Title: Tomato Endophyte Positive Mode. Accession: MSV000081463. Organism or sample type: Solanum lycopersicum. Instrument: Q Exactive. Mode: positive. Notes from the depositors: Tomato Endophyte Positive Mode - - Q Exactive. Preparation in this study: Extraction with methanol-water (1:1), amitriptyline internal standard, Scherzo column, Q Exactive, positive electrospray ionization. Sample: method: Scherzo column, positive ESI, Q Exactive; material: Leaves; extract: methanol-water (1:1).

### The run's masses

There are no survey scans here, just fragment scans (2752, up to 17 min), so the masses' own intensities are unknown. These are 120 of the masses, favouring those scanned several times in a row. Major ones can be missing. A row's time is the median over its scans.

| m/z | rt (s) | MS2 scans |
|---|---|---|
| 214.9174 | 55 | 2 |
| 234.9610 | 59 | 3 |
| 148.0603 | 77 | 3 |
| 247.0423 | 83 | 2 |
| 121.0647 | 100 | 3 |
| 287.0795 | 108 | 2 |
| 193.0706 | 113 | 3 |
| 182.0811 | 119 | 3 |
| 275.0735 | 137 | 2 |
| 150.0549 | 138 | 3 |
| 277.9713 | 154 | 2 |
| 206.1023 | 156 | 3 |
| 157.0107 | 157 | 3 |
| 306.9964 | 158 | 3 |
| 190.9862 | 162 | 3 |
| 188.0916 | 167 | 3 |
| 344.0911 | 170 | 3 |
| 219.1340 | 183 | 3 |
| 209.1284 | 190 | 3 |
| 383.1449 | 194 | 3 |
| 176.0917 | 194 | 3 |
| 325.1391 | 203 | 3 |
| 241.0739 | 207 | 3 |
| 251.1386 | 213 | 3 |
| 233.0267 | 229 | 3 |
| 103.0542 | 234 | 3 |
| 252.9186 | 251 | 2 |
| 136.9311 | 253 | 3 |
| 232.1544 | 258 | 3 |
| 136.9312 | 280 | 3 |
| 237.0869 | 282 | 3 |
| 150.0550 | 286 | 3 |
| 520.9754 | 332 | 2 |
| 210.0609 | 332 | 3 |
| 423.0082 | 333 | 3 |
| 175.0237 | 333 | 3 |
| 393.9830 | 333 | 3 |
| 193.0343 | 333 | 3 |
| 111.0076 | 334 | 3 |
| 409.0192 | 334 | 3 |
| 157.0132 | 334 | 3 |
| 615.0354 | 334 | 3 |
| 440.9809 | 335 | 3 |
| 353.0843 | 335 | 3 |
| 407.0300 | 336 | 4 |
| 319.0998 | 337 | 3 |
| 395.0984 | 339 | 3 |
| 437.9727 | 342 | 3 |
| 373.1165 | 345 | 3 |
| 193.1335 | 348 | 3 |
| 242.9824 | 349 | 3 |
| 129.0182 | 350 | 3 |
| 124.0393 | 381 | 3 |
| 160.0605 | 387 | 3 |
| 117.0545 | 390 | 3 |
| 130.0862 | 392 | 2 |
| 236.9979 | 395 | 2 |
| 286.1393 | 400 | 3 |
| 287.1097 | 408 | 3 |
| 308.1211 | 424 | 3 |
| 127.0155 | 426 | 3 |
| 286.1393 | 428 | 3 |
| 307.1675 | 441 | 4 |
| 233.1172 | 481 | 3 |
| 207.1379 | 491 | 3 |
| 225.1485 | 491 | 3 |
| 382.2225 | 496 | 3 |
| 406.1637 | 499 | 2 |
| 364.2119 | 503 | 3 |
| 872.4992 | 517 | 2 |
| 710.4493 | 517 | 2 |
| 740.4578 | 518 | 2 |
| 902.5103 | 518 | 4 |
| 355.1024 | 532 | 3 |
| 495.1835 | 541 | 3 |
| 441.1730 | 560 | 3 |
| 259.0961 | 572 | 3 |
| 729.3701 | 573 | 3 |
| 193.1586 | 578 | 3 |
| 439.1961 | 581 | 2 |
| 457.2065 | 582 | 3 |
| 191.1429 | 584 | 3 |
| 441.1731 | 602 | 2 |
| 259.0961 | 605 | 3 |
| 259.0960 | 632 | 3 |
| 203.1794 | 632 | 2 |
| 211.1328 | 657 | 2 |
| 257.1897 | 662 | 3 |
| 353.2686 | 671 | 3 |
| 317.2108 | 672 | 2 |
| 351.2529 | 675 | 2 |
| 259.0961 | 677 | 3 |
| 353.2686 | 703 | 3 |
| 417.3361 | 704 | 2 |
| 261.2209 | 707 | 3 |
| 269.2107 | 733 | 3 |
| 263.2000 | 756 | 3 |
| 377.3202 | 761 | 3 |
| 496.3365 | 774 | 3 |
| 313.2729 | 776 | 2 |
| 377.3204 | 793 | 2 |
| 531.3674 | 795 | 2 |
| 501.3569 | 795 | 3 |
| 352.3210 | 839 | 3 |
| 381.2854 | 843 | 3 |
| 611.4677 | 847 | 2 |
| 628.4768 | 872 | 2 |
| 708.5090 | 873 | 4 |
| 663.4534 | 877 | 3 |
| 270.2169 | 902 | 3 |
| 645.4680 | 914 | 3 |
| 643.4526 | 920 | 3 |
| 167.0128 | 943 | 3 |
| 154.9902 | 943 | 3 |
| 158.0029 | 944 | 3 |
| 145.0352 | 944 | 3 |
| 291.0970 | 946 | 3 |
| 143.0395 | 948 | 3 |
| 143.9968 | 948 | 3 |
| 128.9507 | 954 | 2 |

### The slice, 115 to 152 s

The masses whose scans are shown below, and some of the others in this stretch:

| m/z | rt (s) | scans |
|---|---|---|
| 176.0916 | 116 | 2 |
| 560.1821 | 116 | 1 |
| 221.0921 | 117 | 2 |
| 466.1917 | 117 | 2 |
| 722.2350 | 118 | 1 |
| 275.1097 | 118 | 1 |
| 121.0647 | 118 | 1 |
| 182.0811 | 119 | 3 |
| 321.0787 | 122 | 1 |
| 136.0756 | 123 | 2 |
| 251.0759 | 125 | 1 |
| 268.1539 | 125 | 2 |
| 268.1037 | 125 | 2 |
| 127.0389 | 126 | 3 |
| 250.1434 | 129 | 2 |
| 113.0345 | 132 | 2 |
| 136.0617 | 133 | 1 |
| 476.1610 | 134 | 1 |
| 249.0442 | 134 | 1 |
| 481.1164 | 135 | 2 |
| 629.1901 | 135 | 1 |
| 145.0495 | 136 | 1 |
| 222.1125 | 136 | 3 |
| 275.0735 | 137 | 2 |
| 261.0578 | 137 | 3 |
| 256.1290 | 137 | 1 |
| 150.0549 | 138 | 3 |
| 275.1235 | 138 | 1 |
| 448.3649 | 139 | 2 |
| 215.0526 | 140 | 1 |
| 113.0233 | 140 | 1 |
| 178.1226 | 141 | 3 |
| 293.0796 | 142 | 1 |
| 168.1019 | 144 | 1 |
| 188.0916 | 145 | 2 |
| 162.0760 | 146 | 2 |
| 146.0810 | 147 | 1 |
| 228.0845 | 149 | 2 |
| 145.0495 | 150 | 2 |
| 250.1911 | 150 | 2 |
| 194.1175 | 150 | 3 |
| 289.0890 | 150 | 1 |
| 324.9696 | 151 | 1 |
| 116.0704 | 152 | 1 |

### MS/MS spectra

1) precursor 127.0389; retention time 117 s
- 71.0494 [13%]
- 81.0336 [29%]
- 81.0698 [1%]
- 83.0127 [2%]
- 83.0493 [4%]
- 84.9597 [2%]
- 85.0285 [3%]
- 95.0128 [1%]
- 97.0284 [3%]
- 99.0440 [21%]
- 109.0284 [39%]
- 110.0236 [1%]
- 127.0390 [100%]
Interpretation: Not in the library, but it fragments like a known compound (Cc1cc(O)c(C)o1) offset by +13.9793 = +O -H2. Ion C6H7O3+, neutral C6H6O3. Treat the relationship as a lead only.
Peaks:
71.0494 C4H7O+ (loss of C2O2)
81.0336 C5H5O+ (loss of CH2O2)
83.0127 C4H3O2+ (loss of C2H4O)
85.0285 C4H5O2+ (loss of C2H2O)
99.0440 C5H7O2+ (loss of CO)
109.0284 C6H5O2+ (loss of H2O)
127.0390 C6H7O3+ (precursor)

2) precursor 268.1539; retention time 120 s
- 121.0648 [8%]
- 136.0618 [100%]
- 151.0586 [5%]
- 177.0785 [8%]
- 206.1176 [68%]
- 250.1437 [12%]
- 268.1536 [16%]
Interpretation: Tentative composition C14H22NO4+.

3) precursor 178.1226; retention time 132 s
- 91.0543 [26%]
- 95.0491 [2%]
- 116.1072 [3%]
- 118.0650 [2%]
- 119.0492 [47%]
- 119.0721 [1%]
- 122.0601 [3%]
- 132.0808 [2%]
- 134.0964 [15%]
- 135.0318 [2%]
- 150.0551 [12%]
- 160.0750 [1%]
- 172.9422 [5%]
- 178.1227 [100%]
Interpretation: Ion formula C11H16NO+; adduct and structure open. Confidence 1.00.
Peaks:
91.0543 C7H7+ (loss of C4H9NO)
118.0650 C8H8N+ (loss of C3H8O)
119.0492 C8H7O+ (loss of C3H9N)
122.0601 C7H8NO+ (loss of C4H8)
134.0964 C9H12N+ (loss of C2H4O)
178.1227 C11H16NO+ (precursor)

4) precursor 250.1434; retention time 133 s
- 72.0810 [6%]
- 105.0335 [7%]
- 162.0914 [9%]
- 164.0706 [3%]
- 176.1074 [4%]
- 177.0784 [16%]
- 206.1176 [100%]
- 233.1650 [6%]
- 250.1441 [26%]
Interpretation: Ion formula C14H20NO3+; adduct and structure open. Confidence 0.99.
Peaks:
72.0810 C4H10N+
105.0335 C7H5O+
162.0914 C10H12NO+ (loss of C4H8O2)
177.0784 C10H11NO2+•
206.1176 C12H16NO2+ (loss of C2H4O)
250.1441 C14H20NO3+ (precursor)

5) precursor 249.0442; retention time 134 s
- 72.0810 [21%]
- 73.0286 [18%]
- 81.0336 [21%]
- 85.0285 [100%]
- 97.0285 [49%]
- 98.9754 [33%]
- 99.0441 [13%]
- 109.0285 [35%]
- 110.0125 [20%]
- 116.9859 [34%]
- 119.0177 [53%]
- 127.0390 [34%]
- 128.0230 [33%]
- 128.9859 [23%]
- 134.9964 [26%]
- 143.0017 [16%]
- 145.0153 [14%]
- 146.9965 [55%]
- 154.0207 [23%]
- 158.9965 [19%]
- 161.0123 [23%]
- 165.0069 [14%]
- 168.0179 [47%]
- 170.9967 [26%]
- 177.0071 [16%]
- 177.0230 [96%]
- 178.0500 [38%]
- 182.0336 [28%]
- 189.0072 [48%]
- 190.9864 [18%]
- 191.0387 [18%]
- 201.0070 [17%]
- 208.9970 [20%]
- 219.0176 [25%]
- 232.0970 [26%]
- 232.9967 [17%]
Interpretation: Probably not a sample metabolite as such: calcium adduct ion, CaC8H16NO3Cl+. Confidence 0.55.

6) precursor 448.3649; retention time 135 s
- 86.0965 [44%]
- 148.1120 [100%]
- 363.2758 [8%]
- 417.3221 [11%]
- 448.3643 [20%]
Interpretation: Losses from the precursor: CH5N to 417.3221. Low-mass fragments fit 148.1120 C10H14N+, 86.0965 C5H12N+. Possible markers: 86.0965 (leucine or isoleucine immonium). Formula: undetermined. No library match.

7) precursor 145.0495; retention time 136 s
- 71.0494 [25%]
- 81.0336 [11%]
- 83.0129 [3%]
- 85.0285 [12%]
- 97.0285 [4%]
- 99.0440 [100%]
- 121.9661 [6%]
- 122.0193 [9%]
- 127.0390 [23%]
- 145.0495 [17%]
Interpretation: Ion formula C6H9O4+; adduct and structure open. May be an in-source fragment. Confidence 1.00.
Peaks:
71.0494 C4H7O+ (loss of C2H2O3)
81.0336 C5H5O+ (loss of CH2O2 + H2O)
85.0285 C4H5O2+ (loss of C2H4O2)
99.0440 C5H7O2+ (loss of CH2O2)
127.0390 C6H7O3+ (loss of H2O)
145.0495 C6H9O4+ (precursor)

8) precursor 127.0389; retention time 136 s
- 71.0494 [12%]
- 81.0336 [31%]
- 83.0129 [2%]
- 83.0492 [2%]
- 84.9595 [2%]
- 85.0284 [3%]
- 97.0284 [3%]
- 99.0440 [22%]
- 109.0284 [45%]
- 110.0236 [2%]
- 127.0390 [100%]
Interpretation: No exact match. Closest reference: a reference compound, Cc1cc(O)c(C)o1 ([M+H]+ 113.0597), shifted by +13.9793 (+O -H2). Formula C6H6O3, [M+H]+. Probably CH2 oxidized to a carbonyl; the site is not known. Treat the relationship as a lead only.
Peaks:
71.0494 C4H7O+ (loss of C2O2)
81.0336 C5H5O+ (loss of CH2O2)
83.0129 C4H3O2+ (loss of C2H4O)
85.0284 C4H5O2+ (loss of C2H2O)
99.0440 C5H7O2+ (loss of CO)
109.0284 C6H5O2+ (loss of H2O)
127.0390 C6H7O3+ (precursor)

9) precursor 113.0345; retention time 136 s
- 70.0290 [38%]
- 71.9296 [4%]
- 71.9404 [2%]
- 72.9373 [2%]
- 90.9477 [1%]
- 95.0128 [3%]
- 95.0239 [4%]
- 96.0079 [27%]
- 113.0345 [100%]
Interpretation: Neutral formula C4H4N2O2 ([M+H]+); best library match Uracil, SMILES O=c1cc[nH]c(=O)[nH]1.
Peaks:
70.0290 C3H4NO+ (loss of HNCO)
95.0239 C4H3N2O+ (loss of H2O)
96.0079 C4H2NO2+ (loss of NH3)
113.0345 C4H5N2O2+ (precursor)

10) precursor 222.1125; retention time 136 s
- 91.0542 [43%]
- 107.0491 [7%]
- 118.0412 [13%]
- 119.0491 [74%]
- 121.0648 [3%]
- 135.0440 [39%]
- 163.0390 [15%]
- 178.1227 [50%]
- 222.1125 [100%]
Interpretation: Ion formula C12H16NO3+; adduct and structure open. Confidence 1.00.
Peaks:
91.0542 C7H7+
107.0491 C7H7O+
118.0412 C8H6O+•
119.0491 C8H7O+
135.0440 C8H7O2+ (loss of C4H9NO)
163.0390 C9H7O3+ (loss of C3H9N)
178.1227 C11H16NO+ (loss of CO2)
222.1125 C12H16NO3+ (precursor)

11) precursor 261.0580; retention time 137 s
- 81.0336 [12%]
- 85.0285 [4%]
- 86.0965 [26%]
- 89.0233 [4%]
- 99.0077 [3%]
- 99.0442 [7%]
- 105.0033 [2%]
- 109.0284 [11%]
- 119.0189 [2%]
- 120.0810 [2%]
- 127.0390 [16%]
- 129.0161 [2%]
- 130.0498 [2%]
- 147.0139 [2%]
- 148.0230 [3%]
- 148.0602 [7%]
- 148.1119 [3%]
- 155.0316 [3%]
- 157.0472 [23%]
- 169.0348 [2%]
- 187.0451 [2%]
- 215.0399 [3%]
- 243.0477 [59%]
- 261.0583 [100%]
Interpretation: Losses from the precursor: H2O to 243.0477. Low-mass fragments fit 109.0284 C6H5O2+, 99.0442 C5H7O2+, 89.0233 C3H5O3+, 85.0285 C4H5O2+, 81.0336 C5H5O+. Formula: undetermined. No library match.

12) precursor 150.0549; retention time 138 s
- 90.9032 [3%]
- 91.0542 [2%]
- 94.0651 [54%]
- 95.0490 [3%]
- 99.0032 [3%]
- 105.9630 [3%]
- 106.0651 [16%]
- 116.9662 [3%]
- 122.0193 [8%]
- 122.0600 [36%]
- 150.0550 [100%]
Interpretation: Ion formula C8H8NO2+; adduct and structure open. Confidence 1.00.
Peaks:
94.0651 C6H8N+ (loss of C2O2)
95.0490 C6H7O+ (loss of C2HNO)
106.0651 C7H8N+ (loss of CO2)
122.0600 C7H8NO+ (loss of CO)
150.0550 C8H8NO2+ (precursor)

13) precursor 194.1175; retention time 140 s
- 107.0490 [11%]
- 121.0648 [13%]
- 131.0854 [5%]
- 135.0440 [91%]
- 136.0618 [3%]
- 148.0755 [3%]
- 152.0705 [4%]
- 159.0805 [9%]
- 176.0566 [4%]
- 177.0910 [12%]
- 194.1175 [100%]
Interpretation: Ion formula C11H16NO2+; adduct and structure open. Confidence 1.00.
Peaks:
107.0490 C7H7O+ (loss of C4H9NO)
121.0648 C8H9O+ (loss of C3H7NO)
131.0854 C10H11+ (loss of CH5NO2)
135.0440 C8H7O2+ (loss of C3H9N)
152.0705 C8H10NO2+ (loss of C3H6)
159.0805 C11H11O+ (loss of H2O + NH3)
177.0910 C11H13O2+ (loss of NH3)
194.1175 C11H16NO2+ (precursor)

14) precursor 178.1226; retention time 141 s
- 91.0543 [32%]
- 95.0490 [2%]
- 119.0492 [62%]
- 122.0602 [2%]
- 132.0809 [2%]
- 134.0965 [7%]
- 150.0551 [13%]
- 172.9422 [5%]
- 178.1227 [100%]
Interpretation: Ion formula C11H16NO+; adduct and structure open. Confidence 1.00.
Peaks:
91.0543 C7H7+ (loss of C4H9NO)
119.0492 C8H7O+ (loss of C3H9N)
134.0965 C9H12N+ (loss of C2H4O)
178.1227 C11H16NO+ (precursor)

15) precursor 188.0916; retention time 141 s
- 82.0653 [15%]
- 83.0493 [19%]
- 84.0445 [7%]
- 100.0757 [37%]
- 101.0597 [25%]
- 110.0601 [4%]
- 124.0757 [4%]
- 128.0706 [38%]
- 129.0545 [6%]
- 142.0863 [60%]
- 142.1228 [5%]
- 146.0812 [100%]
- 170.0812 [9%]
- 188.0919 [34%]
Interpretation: Likely formula C8H13NO4 ([M+H]+, ion C8H14NO4+). Confidence 0.94.
Ranked candidates for C8H13NO4 [M+H]+:
5-(acetamidomethyl)oxolane-2-carboxylic acid, CC(=O)NCC1CCC(C(=O)O)O1 9%
6-acetamido-2-oxohexanoic acid, CC(=O)NCCCCC(=O)C(=O)O 4%
not listed 87%
Peaks:
82.0653 C5H8N+
83.0493 C5H7O+
84.0445 C4H6NO+
100.0757 C5H10NO+ (loss of C3H4O3)
101.0597 C5H9O2+ (loss of C3H5NO2)
110.0601 C6H8NO+ (loss of C2H6O3)
128.0706 C6H10NO2+ (loss of C2H4O2)
129.0545 C6H9O3+ (loss of C2H5NO)
142.0863 C7H12NO2+ (loss of CH2O2)
146.0812 C6H12NO3+ (loss of C2H2O)
170.0812 C8H12NO3+ (loss of H2O)
188.0919 C8H14NO4+ (precursor)

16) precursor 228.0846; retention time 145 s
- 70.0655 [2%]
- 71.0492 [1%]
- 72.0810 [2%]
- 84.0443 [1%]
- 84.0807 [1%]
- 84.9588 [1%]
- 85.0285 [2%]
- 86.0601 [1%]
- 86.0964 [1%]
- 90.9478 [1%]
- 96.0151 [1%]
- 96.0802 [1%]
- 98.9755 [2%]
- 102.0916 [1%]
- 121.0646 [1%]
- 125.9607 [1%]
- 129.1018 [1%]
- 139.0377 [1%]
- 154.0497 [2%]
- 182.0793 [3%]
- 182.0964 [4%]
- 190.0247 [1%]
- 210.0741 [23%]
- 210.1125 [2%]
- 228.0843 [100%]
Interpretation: Likely formula C8H15NO5 ([M+Na]+, ion C8H15NNaO5+). Confidence 0.94.
Peaks:
70.0655 C4H8N+
71.0492 C4H7O+
72.0810 C4H10N+
84.0443 C4H6NO+
84.0807 C5H10N+
85.0285 C4H5O2+
86.0601 C4H8NO+
86.0964 C5H12N+
96.0802 C6H10N+
154.0497 C7H8NO3+
182.0793 C7H13NNaO3+ (loss of CH2O2)
210.0741 C8H13NNaO4+ (loss of H2O)
228.0843 C8H15NNaO5+ (precursor)

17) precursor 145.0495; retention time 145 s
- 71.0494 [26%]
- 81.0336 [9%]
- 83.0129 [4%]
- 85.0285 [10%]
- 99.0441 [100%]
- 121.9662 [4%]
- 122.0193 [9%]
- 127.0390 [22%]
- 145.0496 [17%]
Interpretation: Ion formula C6H9O4+; adduct and structure open. Confidence 1.00.
Peaks:
71.0494 C4H7O+ (loss of C2H2O3)
81.0336 C5H5O+ (loss of CH2O2 + H2O)
85.0285 C4H5O2+ (loss of C2H4O2)
99.0441 C5H7O2+ (loss of CH2O2)
127.0390 C6H7O3+ (loss of H2O)
145.0496 C6H9O4+ (precursor)

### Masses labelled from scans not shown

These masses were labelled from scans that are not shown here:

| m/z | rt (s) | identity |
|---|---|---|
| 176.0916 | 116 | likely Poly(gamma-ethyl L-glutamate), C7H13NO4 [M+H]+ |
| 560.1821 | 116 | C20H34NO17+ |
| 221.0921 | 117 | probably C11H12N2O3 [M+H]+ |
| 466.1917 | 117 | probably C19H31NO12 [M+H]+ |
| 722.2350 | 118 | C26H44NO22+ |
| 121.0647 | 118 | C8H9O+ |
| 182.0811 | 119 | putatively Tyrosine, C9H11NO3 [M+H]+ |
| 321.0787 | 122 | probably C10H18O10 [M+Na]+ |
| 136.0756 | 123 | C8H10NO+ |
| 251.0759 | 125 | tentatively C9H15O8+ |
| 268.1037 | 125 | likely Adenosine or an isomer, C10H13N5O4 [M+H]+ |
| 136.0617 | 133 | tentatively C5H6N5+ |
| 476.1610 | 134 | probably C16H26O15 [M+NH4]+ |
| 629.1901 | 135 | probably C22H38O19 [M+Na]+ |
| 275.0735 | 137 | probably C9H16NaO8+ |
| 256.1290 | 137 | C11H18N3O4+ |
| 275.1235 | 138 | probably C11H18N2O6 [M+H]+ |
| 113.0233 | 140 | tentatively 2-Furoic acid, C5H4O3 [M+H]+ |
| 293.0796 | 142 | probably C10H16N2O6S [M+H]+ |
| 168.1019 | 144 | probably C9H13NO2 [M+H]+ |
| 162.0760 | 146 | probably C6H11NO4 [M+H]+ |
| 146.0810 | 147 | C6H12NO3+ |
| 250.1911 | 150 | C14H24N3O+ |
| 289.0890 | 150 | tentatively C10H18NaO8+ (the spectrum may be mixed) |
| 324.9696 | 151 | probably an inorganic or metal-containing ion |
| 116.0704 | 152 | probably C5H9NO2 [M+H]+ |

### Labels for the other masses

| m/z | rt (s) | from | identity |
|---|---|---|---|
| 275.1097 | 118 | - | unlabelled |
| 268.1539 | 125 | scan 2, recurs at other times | tentatively C14H22NO4+ (perhaps background, or a peak's tail) |
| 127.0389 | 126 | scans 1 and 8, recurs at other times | probably C6H6O3 [M+H]+ (perhaps background, or a peak's tail) |
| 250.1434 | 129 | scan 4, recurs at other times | C14H20NO3+ (perhaps background, or a peak's tail) |
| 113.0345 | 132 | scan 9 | putatively Uracil, C4H4N2O2 [M+H]+ |
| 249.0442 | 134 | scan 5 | probably a calcium adduct ion |
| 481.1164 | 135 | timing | probably [M+Na]+ of the molecule that gives 476.1610 (C16H26O15) |
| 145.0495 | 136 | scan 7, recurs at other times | C6H9O4+ (perhaps background, or a peak's tail) |
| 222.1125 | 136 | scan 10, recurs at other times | C12H16NO3+ (perhaps background, or a peak's tail) |
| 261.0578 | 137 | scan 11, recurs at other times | unlabelled (perhaps background, or a peak's tail) |
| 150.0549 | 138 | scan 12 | C8H8NO2+ |
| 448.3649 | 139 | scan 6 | unlabelled |
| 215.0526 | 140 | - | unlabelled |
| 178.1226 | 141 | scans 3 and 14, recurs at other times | C11H16NO+ (perhaps background, or a peak's tail) |
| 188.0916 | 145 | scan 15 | probably C8H13NO4 [M+H]+ |
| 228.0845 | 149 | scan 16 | probably C8H15NO5 [M+Na]+ |
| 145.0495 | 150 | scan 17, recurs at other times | C6H9O4+ (perhaps background, or a peak's tail) |
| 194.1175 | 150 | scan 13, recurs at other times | C11H16NO2+ (perhaps background, or a peak's tail) |

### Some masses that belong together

- At 134 s, 2 masses probably come from one molecule, C16H26O15: 476.1610 [M+NH4]+ and 481.1164 [M+Na]+.